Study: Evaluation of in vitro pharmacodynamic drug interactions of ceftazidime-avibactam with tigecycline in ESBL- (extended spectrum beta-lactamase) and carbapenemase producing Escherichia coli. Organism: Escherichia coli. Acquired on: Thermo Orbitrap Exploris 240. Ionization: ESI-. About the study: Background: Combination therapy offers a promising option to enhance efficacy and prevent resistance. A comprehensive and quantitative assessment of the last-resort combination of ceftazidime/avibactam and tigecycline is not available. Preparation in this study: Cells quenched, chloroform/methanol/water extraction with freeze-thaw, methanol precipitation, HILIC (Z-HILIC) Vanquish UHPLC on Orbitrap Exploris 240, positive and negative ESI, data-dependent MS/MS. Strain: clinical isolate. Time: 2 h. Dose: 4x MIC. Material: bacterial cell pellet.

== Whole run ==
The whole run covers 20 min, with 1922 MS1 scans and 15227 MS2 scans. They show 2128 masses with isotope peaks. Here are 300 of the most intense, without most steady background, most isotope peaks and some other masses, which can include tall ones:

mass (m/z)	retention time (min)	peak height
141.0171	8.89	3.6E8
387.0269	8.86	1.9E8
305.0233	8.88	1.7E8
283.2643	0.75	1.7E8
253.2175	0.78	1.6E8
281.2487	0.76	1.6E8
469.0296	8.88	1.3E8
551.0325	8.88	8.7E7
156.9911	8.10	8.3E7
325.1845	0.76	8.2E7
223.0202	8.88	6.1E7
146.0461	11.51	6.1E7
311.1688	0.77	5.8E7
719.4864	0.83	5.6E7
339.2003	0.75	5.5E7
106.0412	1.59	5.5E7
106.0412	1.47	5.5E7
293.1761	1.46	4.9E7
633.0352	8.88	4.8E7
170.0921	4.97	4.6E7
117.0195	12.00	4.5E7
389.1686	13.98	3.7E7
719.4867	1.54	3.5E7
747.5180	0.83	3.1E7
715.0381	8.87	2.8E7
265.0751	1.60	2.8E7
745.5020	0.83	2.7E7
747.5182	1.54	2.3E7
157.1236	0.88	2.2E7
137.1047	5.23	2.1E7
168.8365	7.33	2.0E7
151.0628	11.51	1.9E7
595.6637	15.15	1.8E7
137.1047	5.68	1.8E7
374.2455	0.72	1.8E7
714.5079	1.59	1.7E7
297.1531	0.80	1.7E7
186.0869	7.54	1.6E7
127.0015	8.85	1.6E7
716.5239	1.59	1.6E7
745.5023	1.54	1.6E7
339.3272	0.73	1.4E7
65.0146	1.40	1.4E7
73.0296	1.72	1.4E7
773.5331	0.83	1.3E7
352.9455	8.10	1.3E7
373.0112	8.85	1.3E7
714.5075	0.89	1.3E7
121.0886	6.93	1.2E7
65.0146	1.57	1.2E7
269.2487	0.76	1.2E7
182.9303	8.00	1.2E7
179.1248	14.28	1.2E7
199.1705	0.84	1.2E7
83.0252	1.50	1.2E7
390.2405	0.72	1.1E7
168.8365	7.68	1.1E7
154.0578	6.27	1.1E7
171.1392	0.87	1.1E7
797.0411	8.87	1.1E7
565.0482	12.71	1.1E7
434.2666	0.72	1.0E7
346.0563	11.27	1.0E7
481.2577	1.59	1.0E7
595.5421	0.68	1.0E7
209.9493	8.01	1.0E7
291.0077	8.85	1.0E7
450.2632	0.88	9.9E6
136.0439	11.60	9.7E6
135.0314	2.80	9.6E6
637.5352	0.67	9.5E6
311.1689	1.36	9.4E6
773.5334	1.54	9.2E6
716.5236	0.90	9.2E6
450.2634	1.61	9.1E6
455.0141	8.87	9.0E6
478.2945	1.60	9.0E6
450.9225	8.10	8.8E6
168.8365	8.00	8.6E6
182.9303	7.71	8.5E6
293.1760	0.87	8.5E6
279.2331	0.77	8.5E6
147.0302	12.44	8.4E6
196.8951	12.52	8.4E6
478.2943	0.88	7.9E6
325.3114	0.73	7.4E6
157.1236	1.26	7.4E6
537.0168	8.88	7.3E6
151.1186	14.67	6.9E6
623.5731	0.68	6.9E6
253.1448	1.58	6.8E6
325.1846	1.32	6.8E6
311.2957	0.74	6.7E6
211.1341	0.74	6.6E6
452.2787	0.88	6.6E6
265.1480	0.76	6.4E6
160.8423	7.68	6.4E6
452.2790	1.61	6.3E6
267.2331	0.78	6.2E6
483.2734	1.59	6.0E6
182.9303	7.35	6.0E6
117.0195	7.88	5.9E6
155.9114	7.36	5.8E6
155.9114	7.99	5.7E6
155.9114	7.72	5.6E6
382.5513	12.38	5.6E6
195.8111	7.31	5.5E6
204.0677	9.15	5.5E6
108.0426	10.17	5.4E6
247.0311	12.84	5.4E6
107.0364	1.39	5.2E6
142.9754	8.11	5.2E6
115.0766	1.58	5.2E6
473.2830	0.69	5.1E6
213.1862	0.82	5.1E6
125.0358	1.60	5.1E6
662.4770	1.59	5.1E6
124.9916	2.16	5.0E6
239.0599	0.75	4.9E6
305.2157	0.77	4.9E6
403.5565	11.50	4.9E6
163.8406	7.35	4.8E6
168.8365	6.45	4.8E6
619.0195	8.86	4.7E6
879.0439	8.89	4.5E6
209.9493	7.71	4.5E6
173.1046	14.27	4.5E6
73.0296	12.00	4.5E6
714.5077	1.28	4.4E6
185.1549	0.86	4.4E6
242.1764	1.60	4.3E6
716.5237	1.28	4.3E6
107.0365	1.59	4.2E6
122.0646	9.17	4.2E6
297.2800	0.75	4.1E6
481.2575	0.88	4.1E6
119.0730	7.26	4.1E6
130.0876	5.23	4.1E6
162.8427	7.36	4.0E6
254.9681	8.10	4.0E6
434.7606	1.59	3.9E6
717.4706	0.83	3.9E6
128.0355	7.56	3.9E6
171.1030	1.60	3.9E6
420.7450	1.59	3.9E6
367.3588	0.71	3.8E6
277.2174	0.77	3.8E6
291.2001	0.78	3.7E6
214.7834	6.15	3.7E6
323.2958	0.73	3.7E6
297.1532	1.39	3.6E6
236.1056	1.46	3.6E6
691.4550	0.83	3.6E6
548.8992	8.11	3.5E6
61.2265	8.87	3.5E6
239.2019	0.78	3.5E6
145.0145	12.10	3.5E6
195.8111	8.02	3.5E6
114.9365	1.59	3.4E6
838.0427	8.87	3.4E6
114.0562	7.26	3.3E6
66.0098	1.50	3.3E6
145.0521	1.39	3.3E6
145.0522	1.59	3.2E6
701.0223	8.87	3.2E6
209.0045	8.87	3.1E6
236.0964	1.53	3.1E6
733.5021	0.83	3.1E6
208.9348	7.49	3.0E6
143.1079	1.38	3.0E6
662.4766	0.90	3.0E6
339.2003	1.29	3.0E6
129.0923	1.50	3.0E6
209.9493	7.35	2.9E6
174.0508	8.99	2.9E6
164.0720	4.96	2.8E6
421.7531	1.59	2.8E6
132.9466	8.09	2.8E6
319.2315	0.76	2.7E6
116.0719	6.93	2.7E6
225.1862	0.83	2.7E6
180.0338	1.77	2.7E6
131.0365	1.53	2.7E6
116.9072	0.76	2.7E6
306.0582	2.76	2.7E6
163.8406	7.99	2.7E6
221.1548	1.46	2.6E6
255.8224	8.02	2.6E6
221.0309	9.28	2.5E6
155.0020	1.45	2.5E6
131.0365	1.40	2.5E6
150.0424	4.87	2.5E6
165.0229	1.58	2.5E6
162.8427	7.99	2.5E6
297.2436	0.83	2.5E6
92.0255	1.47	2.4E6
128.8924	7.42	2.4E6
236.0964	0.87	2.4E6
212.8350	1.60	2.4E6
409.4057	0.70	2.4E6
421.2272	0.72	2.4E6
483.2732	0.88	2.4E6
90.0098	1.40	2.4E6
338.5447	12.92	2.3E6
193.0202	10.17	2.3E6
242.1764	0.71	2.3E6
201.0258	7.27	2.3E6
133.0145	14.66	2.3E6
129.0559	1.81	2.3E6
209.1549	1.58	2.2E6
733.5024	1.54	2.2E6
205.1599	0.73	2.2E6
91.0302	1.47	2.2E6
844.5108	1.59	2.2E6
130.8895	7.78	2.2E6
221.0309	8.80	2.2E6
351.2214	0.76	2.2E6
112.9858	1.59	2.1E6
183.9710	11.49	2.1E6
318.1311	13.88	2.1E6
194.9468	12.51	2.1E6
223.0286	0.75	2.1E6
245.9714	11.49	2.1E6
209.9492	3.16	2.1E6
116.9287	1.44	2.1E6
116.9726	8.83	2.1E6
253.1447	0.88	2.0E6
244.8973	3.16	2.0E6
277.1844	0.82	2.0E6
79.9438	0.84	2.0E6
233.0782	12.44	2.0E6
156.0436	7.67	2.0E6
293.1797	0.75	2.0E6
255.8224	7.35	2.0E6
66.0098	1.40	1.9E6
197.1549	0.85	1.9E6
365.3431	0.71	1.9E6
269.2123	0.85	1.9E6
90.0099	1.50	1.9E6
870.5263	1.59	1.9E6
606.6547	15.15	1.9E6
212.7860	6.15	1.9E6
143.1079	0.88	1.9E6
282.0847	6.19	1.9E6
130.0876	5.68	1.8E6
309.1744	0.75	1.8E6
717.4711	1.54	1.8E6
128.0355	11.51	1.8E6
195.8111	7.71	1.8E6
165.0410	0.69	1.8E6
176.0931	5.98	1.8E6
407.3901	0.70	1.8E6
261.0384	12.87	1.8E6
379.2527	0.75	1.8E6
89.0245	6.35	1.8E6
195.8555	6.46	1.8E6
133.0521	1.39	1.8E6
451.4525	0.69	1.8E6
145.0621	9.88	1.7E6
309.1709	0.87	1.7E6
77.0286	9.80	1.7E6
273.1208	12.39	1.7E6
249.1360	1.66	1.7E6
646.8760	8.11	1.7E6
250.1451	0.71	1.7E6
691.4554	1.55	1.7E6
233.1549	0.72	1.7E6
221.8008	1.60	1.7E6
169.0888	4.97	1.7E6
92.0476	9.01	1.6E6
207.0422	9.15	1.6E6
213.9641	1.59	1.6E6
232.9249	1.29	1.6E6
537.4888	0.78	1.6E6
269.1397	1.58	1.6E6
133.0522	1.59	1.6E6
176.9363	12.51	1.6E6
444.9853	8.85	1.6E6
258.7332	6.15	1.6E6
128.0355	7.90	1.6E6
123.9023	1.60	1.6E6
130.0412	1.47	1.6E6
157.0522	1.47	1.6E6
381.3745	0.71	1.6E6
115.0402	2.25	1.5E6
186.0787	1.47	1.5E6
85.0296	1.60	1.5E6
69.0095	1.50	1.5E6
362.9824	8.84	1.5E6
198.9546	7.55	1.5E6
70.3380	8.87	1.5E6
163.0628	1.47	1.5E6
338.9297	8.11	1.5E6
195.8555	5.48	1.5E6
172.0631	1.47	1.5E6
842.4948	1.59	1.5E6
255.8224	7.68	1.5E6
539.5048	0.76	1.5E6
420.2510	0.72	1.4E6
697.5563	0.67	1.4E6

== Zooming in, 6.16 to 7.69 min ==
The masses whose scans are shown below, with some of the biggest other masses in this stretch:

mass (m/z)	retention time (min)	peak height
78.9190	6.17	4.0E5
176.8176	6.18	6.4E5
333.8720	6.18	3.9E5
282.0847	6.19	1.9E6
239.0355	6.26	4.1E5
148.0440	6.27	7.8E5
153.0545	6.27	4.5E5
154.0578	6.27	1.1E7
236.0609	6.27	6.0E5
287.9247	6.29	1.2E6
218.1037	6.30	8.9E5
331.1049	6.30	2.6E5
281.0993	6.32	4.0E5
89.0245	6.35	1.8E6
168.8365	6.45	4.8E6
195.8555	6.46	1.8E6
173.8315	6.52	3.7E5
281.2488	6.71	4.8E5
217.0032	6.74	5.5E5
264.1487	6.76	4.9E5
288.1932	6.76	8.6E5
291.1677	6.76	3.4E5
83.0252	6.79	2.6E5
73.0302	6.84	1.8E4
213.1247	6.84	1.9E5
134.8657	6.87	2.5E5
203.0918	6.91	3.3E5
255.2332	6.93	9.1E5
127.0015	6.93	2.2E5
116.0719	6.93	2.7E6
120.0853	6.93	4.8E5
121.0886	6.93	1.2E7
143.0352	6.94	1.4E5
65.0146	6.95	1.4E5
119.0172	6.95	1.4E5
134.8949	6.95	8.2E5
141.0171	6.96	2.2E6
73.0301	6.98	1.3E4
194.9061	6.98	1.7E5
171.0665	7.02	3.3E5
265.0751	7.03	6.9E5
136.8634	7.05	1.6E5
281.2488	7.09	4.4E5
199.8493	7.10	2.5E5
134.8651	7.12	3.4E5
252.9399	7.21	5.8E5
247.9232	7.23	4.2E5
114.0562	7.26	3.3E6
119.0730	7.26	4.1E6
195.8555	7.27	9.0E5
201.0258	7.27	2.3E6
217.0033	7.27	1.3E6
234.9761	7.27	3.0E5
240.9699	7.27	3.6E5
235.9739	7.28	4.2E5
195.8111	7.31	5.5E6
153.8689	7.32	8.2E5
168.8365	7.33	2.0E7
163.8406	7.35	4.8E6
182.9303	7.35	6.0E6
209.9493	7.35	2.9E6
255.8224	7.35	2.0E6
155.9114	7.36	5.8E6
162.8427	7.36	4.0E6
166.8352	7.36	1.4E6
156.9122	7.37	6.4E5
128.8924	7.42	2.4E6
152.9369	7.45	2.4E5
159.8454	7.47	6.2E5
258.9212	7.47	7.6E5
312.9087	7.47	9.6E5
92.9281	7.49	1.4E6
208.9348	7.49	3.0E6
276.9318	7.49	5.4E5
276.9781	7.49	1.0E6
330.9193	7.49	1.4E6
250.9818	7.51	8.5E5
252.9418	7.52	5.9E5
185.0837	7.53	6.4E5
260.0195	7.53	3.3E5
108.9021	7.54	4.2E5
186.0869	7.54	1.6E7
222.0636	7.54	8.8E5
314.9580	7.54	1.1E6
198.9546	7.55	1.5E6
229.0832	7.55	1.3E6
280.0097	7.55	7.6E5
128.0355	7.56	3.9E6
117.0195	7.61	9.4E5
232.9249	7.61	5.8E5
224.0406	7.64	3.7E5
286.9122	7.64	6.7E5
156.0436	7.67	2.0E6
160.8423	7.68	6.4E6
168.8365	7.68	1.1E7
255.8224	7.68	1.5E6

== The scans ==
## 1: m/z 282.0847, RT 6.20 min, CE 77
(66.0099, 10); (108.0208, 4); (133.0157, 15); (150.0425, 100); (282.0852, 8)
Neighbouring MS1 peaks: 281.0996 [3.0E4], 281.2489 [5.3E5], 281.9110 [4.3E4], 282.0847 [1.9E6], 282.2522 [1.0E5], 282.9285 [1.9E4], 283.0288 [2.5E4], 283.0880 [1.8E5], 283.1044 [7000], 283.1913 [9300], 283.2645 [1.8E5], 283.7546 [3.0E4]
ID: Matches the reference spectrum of Guanosine. Formula C10H13N5O5, ion [M-H]-, structure Nc1nc(=O)c2ncn(C3OC(CO)C(O)C3O)c2[nH]1.
Peaks:
282.0852 C10H12N5O5- (precursor)
150.0425 C5H4N5O- (*n1cnc2c(=O)nc(N)[nH]c21)
108.0208 C4H2N3O-

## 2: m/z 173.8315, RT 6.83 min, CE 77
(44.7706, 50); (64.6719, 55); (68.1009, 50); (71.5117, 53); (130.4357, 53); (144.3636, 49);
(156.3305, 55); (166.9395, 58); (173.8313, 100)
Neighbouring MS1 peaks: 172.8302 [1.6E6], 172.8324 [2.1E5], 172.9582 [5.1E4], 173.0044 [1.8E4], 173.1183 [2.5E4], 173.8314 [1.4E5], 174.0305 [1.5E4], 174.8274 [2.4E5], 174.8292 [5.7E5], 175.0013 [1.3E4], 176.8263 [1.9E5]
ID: Reads as inorganic or metal-containing ion. A better scan would help confirm this. (p = 0.78)

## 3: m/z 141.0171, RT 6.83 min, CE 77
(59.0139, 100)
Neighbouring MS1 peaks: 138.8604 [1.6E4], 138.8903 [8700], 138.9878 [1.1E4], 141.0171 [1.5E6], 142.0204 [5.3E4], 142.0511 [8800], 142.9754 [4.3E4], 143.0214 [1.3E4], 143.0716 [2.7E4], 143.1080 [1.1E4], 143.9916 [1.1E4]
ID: Ion formula probably C4H6NaO4-. This ion alone may not settle the call. (p = 0.86).
Peaks:
59.0139 C2H3O2- loss of C2H3NaO2

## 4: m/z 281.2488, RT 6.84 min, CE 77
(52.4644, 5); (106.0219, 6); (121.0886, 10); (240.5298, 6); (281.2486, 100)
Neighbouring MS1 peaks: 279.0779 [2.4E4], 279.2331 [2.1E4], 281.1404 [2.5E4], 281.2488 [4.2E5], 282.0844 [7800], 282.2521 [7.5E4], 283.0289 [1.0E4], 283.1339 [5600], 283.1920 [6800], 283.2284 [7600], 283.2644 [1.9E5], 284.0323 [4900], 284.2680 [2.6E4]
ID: Composition C18H33O2-; not identified further. A better scan would help confirm this.

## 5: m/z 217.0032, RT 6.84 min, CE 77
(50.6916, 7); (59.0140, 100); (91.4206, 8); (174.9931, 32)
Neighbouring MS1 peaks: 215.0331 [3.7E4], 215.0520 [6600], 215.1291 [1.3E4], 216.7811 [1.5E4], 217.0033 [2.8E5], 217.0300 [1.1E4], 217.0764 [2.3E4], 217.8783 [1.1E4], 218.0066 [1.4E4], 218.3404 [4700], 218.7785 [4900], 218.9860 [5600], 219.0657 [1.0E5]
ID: C4H9O8S-; most likely C3H8O6S as [M+HCOO]-. No structure assigned. This ion alone may not settle the call. (p = 0.72).
Peaks:
59.0140 C2H3O2-

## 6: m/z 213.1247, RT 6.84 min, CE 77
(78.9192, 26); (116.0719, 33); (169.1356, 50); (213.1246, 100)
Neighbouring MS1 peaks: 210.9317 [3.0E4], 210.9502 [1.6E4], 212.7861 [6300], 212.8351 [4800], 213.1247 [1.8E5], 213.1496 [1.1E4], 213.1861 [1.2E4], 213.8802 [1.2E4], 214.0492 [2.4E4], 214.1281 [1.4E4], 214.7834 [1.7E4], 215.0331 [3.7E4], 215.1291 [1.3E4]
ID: C10H17N2O3-; most likely C10H18N2O3 as [M-H]-. No structure assigned. (p = 0.81).
Peaks:
213.1246 C10H17N2O3- (precursor)
169.1356 C9H17N2O- loss of CO2
116.0719 C5H10NO2- loss of C5H7NO

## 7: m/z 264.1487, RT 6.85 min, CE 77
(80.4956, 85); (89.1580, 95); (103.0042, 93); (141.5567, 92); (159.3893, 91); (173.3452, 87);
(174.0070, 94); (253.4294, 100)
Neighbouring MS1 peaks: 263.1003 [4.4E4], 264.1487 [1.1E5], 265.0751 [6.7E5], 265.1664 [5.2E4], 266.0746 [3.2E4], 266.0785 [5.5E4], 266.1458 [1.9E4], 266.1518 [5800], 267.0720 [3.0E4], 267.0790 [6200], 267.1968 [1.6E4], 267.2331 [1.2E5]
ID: Ion formula probably C11H23ClN3O2-. This ion alone may not settle the call. Some main peaks are unassigned, so the spectrum may be mixed.

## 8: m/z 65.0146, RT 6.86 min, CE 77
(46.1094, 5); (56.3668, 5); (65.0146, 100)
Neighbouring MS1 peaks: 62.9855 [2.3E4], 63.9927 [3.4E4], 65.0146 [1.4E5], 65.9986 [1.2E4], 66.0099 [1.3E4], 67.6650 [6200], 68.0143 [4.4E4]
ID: Ion formula probably C3HN2-. A better scan would help confirm this.

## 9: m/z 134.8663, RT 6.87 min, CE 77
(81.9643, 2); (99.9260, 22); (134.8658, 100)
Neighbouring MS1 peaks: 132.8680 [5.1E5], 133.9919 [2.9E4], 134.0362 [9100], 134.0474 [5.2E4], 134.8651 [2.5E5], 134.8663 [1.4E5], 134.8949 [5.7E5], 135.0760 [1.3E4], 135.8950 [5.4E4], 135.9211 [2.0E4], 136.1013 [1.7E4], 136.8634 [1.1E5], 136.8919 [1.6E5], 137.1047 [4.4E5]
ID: Reads as inorganic or metal-containing ion. (p = 0.80) The spectrum may be mixed.

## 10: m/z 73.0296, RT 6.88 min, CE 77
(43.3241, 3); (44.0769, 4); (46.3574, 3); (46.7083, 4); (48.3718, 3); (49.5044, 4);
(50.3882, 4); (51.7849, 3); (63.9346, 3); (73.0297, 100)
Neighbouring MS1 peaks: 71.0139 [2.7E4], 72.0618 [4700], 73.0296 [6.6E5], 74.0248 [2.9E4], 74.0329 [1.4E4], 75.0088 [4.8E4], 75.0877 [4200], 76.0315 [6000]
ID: Composition C3H5O2-; not identified further. A better scan would help confirm this.

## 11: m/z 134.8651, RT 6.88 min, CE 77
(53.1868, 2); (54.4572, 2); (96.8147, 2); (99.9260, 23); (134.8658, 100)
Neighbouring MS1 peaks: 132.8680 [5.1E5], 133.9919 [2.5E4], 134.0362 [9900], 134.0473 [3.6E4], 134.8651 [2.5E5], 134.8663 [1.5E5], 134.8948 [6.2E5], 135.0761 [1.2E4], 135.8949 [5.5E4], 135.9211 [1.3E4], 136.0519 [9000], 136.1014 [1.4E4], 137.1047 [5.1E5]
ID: Reads as inorganic or metal-containing ion. A better scan would help confirm this. (p = 0.78) The spectrum may be mixed.

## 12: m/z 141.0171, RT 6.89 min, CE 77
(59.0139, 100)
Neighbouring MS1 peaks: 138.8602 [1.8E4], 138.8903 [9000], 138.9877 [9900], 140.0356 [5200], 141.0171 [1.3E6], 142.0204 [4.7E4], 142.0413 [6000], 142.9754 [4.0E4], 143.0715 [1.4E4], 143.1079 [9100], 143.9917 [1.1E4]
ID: Ion formula probably C4H6NaO4-. This ion alone may not settle the call. (p = 0.86).
Peaks:
59.0139 C2H3O2- loss of C2H3NaO2

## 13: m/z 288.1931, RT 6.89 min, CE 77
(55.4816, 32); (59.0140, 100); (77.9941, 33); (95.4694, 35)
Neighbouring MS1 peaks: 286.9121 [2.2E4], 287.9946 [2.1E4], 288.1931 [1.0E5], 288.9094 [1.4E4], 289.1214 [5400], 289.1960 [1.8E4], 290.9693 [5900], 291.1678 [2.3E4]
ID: Appears at about the same time as scan 7, and the two masses fit one molecule, C11H23N3O2, as [M+Cl]- there and [M+CH3COO]- here. So this ion is probably C13H26N3O4-.

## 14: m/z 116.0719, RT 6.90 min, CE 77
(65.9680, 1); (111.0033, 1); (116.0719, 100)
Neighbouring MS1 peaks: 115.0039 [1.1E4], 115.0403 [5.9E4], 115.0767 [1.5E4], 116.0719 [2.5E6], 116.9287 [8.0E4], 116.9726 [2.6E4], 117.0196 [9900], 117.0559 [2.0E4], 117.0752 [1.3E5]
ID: Composition C5H10NO2-; not identified further. A better scan would help confirm this.

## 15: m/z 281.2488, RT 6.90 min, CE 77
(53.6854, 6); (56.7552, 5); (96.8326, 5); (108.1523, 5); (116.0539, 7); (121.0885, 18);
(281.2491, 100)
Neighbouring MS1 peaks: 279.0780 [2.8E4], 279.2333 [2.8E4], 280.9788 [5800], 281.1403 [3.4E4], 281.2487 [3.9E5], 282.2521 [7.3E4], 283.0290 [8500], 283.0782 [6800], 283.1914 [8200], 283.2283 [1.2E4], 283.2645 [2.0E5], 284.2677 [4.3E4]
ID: Composition C18H33O2-; not identified further. A better scan would help confirm this.

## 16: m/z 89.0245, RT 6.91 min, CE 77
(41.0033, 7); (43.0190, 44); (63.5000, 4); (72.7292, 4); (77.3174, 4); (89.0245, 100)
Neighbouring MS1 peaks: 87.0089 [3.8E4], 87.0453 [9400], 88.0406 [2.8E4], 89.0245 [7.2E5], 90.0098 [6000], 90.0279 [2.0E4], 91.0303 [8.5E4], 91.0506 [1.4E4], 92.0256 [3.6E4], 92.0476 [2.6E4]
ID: Composition C3H5O3-; not identified further. (p = 1.00).
Peaks:
89.0245 C3H5O3- (precursor)
43.0190 C2H3O- loss of CH2O2
41.0033 C2HO- loss of CH4O2

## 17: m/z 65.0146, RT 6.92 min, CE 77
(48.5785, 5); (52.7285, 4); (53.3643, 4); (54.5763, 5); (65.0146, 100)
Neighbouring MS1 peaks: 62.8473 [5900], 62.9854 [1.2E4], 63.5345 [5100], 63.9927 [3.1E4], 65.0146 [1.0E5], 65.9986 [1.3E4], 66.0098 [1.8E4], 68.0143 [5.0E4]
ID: Composition C3HN2-; not identified further. A better scan would help confirm this.

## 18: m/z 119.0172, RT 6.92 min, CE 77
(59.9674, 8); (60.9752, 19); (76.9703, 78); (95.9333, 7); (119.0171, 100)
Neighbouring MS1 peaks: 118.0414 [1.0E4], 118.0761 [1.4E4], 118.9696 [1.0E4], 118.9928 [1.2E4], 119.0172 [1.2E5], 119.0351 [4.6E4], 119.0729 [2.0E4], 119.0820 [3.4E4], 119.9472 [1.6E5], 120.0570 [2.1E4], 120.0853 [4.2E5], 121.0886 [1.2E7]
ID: Ion formula probably C4H7O2S-. (p = 0.51) Class: Sulfonyls. The spectrum may be mixed.
Peaks:
119.0171 C4H7O2S- (precursor)
76.9703 CHO2S- loss of C3H6
60.9752 CHOS- loss of C3H6O

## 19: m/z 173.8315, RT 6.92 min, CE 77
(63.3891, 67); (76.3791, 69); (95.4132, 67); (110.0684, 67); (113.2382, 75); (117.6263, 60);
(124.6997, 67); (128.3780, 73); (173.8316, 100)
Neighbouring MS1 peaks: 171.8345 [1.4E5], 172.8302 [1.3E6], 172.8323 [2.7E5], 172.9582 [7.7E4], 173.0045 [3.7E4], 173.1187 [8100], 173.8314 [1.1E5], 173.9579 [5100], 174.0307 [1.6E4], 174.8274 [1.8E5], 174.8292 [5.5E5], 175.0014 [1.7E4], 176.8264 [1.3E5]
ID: Reads as inorganic or metal-containing ion. A better scan would help confirm this. (p = 0.78)

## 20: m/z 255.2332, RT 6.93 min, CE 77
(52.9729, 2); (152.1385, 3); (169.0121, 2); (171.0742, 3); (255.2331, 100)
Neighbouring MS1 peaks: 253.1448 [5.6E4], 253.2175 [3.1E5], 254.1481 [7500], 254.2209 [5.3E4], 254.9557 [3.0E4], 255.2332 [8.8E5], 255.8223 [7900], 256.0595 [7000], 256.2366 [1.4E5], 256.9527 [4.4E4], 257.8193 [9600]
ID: Composition C16H31O2-; not identified further.

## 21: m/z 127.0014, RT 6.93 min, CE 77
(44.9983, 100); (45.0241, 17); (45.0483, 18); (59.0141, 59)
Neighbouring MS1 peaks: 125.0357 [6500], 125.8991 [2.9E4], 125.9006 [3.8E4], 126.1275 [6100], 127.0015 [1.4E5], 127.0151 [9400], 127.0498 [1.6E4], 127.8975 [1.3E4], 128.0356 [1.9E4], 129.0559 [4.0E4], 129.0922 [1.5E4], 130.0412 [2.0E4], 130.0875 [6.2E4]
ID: Probably not a sample metabolite as such: salt cluster ion, C3H4O4Na-. (p = 0.97)

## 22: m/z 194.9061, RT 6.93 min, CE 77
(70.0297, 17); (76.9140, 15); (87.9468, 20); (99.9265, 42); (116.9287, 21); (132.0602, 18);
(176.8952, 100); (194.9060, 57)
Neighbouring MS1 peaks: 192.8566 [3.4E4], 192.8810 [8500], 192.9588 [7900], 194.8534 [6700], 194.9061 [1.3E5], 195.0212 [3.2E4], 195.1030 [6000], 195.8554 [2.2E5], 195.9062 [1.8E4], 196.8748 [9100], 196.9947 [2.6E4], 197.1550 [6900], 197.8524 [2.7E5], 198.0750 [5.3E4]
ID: Reads as inorganic or metal-containing ion. (p = 0.80)

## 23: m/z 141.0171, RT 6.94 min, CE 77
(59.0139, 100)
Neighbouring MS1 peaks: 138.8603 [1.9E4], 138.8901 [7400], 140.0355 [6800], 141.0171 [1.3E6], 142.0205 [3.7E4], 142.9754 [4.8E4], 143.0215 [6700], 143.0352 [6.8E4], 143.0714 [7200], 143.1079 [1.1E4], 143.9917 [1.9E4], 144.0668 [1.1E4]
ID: Ion formula probably C4H6NaO4-. This ion alone may not settle the call. (p = 0.78).
Peaks:
59.0139 C2H3O2- loss of C2H3NaO2

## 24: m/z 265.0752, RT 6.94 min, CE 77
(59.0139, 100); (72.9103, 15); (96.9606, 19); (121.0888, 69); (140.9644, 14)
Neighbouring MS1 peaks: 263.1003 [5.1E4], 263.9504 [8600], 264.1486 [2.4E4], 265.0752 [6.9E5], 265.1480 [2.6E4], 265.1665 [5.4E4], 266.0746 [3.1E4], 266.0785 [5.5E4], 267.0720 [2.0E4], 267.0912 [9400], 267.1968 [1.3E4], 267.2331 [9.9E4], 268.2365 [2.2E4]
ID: Ion formula probably C10H17O6S-. A better scan would help confirm this. (p = 0.78).
Peaks:
96.9606 HO4S-
59.0139 C2H3O2-

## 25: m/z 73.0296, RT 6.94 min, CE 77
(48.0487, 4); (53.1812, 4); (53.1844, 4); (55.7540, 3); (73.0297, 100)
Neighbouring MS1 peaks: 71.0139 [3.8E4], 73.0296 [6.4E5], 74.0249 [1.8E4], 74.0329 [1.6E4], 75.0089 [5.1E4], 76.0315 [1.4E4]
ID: Composition C3H5O2-; not identified further. A better scan would help confirm this.

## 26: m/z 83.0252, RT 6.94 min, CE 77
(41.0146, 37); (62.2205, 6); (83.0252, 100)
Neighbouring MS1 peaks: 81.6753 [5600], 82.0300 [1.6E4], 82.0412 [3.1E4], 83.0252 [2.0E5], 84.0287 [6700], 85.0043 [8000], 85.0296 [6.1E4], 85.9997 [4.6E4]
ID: Composition C3H3N2O-; not identified further. A better scan would help confirm this. (p = 0.96)

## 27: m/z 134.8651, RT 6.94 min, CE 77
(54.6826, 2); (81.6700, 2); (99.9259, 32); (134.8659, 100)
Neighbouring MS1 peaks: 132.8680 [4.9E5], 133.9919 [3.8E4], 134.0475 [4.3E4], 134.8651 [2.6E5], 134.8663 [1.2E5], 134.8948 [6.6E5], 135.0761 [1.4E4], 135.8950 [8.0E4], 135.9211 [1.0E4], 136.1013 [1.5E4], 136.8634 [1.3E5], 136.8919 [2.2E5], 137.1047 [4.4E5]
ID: Reads as inorganic or metal-containing ion. A better scan would help confirm this. (p = 0.78) The spectrum may be mixed.

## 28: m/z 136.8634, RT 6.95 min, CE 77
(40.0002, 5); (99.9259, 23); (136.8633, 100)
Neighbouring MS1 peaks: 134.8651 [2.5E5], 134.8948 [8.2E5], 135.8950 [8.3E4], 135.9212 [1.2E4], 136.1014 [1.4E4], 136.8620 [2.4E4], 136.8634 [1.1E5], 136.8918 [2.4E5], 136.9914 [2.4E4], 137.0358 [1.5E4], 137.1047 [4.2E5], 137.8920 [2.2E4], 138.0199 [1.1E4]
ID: Reads as inorganic or metal-containing ion. A better scan would help confirm this. (p = 0.78) The spectrum may be mixed.

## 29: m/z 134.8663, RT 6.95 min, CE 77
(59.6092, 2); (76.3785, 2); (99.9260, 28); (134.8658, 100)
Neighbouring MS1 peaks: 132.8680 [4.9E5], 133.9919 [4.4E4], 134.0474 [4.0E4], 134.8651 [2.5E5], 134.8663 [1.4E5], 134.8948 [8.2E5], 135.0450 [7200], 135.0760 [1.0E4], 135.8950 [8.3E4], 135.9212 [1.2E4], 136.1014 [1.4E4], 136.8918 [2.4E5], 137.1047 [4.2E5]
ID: Reads as inorganic or metal-containing ion. A better scan would help confirm this. (p = 0.78) The spectrum may be mixed.

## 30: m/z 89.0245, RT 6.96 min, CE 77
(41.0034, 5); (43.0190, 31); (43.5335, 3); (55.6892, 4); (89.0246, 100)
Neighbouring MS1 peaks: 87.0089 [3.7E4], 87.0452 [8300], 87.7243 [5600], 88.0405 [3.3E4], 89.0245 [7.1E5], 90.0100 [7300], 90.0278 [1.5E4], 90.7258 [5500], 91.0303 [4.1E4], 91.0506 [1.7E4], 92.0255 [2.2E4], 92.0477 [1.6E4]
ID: Composition C3H5O3-; not identified further. (p = 1.00).
Peaks:
89.0246 C3H5O3- (precursor)
43.0190 C2H3O- loss of CH2O2
41.0034 C2HO- loss of CH4O2

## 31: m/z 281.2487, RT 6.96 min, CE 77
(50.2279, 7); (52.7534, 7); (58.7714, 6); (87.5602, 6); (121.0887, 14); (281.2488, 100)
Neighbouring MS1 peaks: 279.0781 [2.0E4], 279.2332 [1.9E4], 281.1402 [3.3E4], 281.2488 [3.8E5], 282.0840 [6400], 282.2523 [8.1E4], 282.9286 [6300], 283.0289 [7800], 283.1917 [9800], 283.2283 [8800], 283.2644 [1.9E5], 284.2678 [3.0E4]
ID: Composition C18H33O2-; not identified further. A better scan would help confirm this.

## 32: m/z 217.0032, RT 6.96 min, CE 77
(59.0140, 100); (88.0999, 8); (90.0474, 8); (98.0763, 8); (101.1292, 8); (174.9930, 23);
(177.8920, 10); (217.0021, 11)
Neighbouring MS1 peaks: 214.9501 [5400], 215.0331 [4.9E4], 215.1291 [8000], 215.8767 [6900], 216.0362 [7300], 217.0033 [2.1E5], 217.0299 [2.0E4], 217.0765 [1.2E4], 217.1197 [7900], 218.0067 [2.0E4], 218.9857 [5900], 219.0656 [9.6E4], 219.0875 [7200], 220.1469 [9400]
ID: Ion formula probably C4H9O8S-. This ion alone may not settle the call. (p = 0.70).
Peaks:
217.0021 C4H9O8S- (precursor)
59.0140 C2H3O2-

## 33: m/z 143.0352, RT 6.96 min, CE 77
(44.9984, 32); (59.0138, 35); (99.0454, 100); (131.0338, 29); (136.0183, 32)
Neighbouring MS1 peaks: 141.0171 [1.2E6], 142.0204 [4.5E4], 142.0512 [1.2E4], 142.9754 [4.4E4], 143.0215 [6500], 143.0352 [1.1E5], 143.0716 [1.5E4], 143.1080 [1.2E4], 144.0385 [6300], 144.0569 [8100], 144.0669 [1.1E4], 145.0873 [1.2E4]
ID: C6H7O4-; most likely C6H8O4 as [M-H]-. No structure assigned. (p = 0.78).
Candidates for C6H8O4 [M-H]-, with the chance of each:
0.14 2-methylideneglutaric acid, C=C(CCC(=O)O)C(=O)O
0.10 5-propan-2-yl-1,3-dioxolane-2,4-dione, CC(C)C1OC(=O)OC1=O
0.09 Lactide, CC1OC(=O)C(C)OC1=O
0.06 1,1-Cyclobutanedicarboxylic acid, O=C(O)C1(C(=O)O)CCC1
0.61 something else
Peaks:
99.0454 C5H7O2- loss of CO2
59.0138 C2H3O2- loss of C4H4O2
44.9984 CHO2- loss of C5H6O2

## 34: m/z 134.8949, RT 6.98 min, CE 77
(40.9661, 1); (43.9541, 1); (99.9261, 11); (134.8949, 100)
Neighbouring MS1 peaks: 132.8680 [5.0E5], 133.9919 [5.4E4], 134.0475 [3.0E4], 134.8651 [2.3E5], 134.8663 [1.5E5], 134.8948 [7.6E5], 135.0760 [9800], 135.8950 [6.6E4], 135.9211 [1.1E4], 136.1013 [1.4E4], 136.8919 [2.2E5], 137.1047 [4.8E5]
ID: Reads as inorganic or metal-containing ion. A better scan would help confirm this. (p = 0.78)

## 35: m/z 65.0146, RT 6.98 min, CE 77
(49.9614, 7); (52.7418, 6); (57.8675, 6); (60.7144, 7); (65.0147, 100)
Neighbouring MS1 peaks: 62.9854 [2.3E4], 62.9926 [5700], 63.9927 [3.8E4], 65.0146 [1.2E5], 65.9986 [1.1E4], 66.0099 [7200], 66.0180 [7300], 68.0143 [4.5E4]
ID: Ion formula probably C3HN2-. A better scan would help confirm this.

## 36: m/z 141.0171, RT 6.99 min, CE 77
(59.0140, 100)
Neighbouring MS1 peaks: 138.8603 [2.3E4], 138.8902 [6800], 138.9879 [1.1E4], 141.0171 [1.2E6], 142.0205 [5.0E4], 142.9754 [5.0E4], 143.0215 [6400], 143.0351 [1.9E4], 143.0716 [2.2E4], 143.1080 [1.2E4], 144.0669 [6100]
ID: Ion formula probably C4H6NaO4-. This ion alone may not settle the call. (p = 0.81).
Peaks:
59.0140 C2H3O2- loss of C2H3NaO2

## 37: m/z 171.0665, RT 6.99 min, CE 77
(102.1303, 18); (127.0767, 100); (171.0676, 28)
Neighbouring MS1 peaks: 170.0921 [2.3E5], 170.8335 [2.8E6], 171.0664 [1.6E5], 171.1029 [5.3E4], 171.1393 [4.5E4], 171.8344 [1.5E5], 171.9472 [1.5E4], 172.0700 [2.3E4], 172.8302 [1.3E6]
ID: C8H11O4-; most likely C8H12O4 as [M-H]-. No structure assigned. A better scan would help confirm this. (p = 0.81) The spectrum may be mixed.
Candidates for C8H12O4 [M-H]-, with the chance of each:
0.31 1,4-Cyclohexanedicarboxylic acid, O=C(O)C1CCC(C(=O)O)CC1
0.69 something else
Peaks:
171.0676 C8H11O4- (precursor)
127.0767 C7H11O2- loss of CO2

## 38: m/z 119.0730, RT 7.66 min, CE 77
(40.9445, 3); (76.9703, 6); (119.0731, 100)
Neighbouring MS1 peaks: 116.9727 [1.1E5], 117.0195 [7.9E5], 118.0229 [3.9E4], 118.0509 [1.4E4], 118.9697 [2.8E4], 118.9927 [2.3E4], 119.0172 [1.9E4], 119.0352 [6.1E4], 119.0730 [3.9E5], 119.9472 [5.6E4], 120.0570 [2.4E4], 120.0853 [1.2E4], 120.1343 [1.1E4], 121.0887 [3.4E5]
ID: Reads as inorganic or metal-containing ion. A better scan would help confirm this. (p = 0.78)

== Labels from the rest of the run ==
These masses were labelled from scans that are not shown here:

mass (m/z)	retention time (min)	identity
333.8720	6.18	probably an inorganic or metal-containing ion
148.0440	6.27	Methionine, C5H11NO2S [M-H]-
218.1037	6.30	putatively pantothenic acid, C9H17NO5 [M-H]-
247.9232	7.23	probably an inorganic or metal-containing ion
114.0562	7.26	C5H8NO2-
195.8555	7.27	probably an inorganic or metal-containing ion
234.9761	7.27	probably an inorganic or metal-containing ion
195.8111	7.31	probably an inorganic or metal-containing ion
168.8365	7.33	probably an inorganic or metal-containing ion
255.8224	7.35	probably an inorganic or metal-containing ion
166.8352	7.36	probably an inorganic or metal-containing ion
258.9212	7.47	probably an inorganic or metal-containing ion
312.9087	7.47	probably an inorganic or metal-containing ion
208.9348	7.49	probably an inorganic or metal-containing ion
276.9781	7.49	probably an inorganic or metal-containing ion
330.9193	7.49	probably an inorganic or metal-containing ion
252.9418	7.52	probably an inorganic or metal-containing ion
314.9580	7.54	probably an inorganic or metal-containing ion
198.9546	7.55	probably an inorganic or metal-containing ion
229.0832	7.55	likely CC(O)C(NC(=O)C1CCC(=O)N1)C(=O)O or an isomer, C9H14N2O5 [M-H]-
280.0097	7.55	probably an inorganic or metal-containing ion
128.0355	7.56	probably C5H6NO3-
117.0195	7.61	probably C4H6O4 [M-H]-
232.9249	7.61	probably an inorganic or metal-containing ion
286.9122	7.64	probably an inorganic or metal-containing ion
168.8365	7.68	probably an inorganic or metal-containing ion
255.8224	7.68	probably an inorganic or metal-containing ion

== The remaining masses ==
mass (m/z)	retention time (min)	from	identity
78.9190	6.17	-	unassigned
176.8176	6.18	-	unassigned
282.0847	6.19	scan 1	putatively Guanosine, C10H13N5O5 [M-H]-
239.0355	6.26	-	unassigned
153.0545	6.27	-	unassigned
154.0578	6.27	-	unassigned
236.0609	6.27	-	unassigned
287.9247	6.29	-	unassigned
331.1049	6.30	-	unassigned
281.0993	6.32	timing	probably [M+NO3]- of the molecule that gives 218.1037 (putatively pantothenic acid)
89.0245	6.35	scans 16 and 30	C3H5O3-
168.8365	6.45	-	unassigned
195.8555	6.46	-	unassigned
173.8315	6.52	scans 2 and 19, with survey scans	probably an isotope peak of 170.8335
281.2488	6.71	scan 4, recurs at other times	probably C18H33O2- (perhaps background, or a peak's tail)
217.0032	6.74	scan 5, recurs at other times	probably C3H8O6S [M+HCOO]- (perhaps background, or a peak's tail)
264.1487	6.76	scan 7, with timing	probably [M+Cl]- of the molecule that gives 288.1932 (tentatively C11H23N3O2)
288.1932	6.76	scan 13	tentatively C13H26N3O4- (the spectrum may be mixed), which with 264.1487 and 291.1677 fits [M+CH3COO]- of C11H23N3O2
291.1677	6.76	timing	probably [M+NO3]- of the molecule that gives 288.1932 (tentatively C11H23N3O2)
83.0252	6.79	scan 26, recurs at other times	probably C3H3N2O- (perhaps background, or a peak's tail)
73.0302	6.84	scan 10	probably C3H5O2-
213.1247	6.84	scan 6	probably C10H18N2O3 [M-H]-
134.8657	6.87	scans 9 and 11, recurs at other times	probably an inorganic or metal-containing ion (perhaps background, or a peak's tail)
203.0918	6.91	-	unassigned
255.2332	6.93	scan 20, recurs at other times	probably C16H31O2- (perhaps background, or a peak's tail)
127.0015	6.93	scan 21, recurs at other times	probably a salt cluster ion (perhaps background, or a peak's tail)
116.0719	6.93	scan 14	probably C5H10NO2-
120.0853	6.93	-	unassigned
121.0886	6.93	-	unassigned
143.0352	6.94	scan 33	probably C6H8O4 [M-H]-
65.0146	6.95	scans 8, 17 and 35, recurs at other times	tentatively C3HN2- (perhaps background, or a peak's tail)
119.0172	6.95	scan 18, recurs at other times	tentatively C4H7O2S- (the spectrum may be mixed) (perhaps background, or a peak's tail)
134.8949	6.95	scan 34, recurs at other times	probably an inorganic or metal-containing ion (perhaps background, or a peak's tail)
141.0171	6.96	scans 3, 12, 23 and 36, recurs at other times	tentatively C4H6NaO4- (perhaps background, or a peak's tail)
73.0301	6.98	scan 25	probably C3H5O2-
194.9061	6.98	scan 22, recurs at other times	probably an inorganic or metal-containing ion (perhaps background, or a peak's tail)
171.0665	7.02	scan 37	probably C8H12O4 [M-H]- (the spectrum may be mixed)
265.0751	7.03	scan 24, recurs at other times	tentatively C10H17O6S- (perhaps background, or a peak's tail)
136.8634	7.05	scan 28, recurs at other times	probably an inorganic or metal-containing ion (perhaps background, or a peak's tail)
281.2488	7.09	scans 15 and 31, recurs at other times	probably C18H33O2- (perhaps background, or a peak's tail)
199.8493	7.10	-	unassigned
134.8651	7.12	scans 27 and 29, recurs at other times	probably an inorganic or metal-containing ion (perhaps background, or a peak's tail)
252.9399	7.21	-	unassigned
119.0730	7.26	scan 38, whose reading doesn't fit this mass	unassigned
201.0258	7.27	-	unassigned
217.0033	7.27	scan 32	tentatively C4H9O8S-
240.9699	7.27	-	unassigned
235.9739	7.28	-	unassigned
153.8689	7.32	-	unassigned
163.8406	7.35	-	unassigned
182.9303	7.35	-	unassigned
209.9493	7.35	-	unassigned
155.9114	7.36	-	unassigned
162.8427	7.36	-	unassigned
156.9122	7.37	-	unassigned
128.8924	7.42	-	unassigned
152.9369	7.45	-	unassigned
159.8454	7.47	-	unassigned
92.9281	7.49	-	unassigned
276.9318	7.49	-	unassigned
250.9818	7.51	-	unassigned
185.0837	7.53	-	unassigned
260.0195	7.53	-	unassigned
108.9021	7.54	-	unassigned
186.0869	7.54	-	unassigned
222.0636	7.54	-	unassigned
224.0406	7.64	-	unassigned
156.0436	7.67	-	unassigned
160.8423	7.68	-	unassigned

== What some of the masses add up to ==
- At 6.30 min, 2 masses probably come from one molecule, putatively pantothenic acid (C9H17NO5): 218.1037 [M-H]- and 281.0993 [M+NO3]-.
- At 6.76 min, 3 masses probably come from one molecule, C11H23N3O2: 288.1932 [M+CH3COO]-, 264.1487 [M+Cl]- and 291.1677 [M+NO3]-.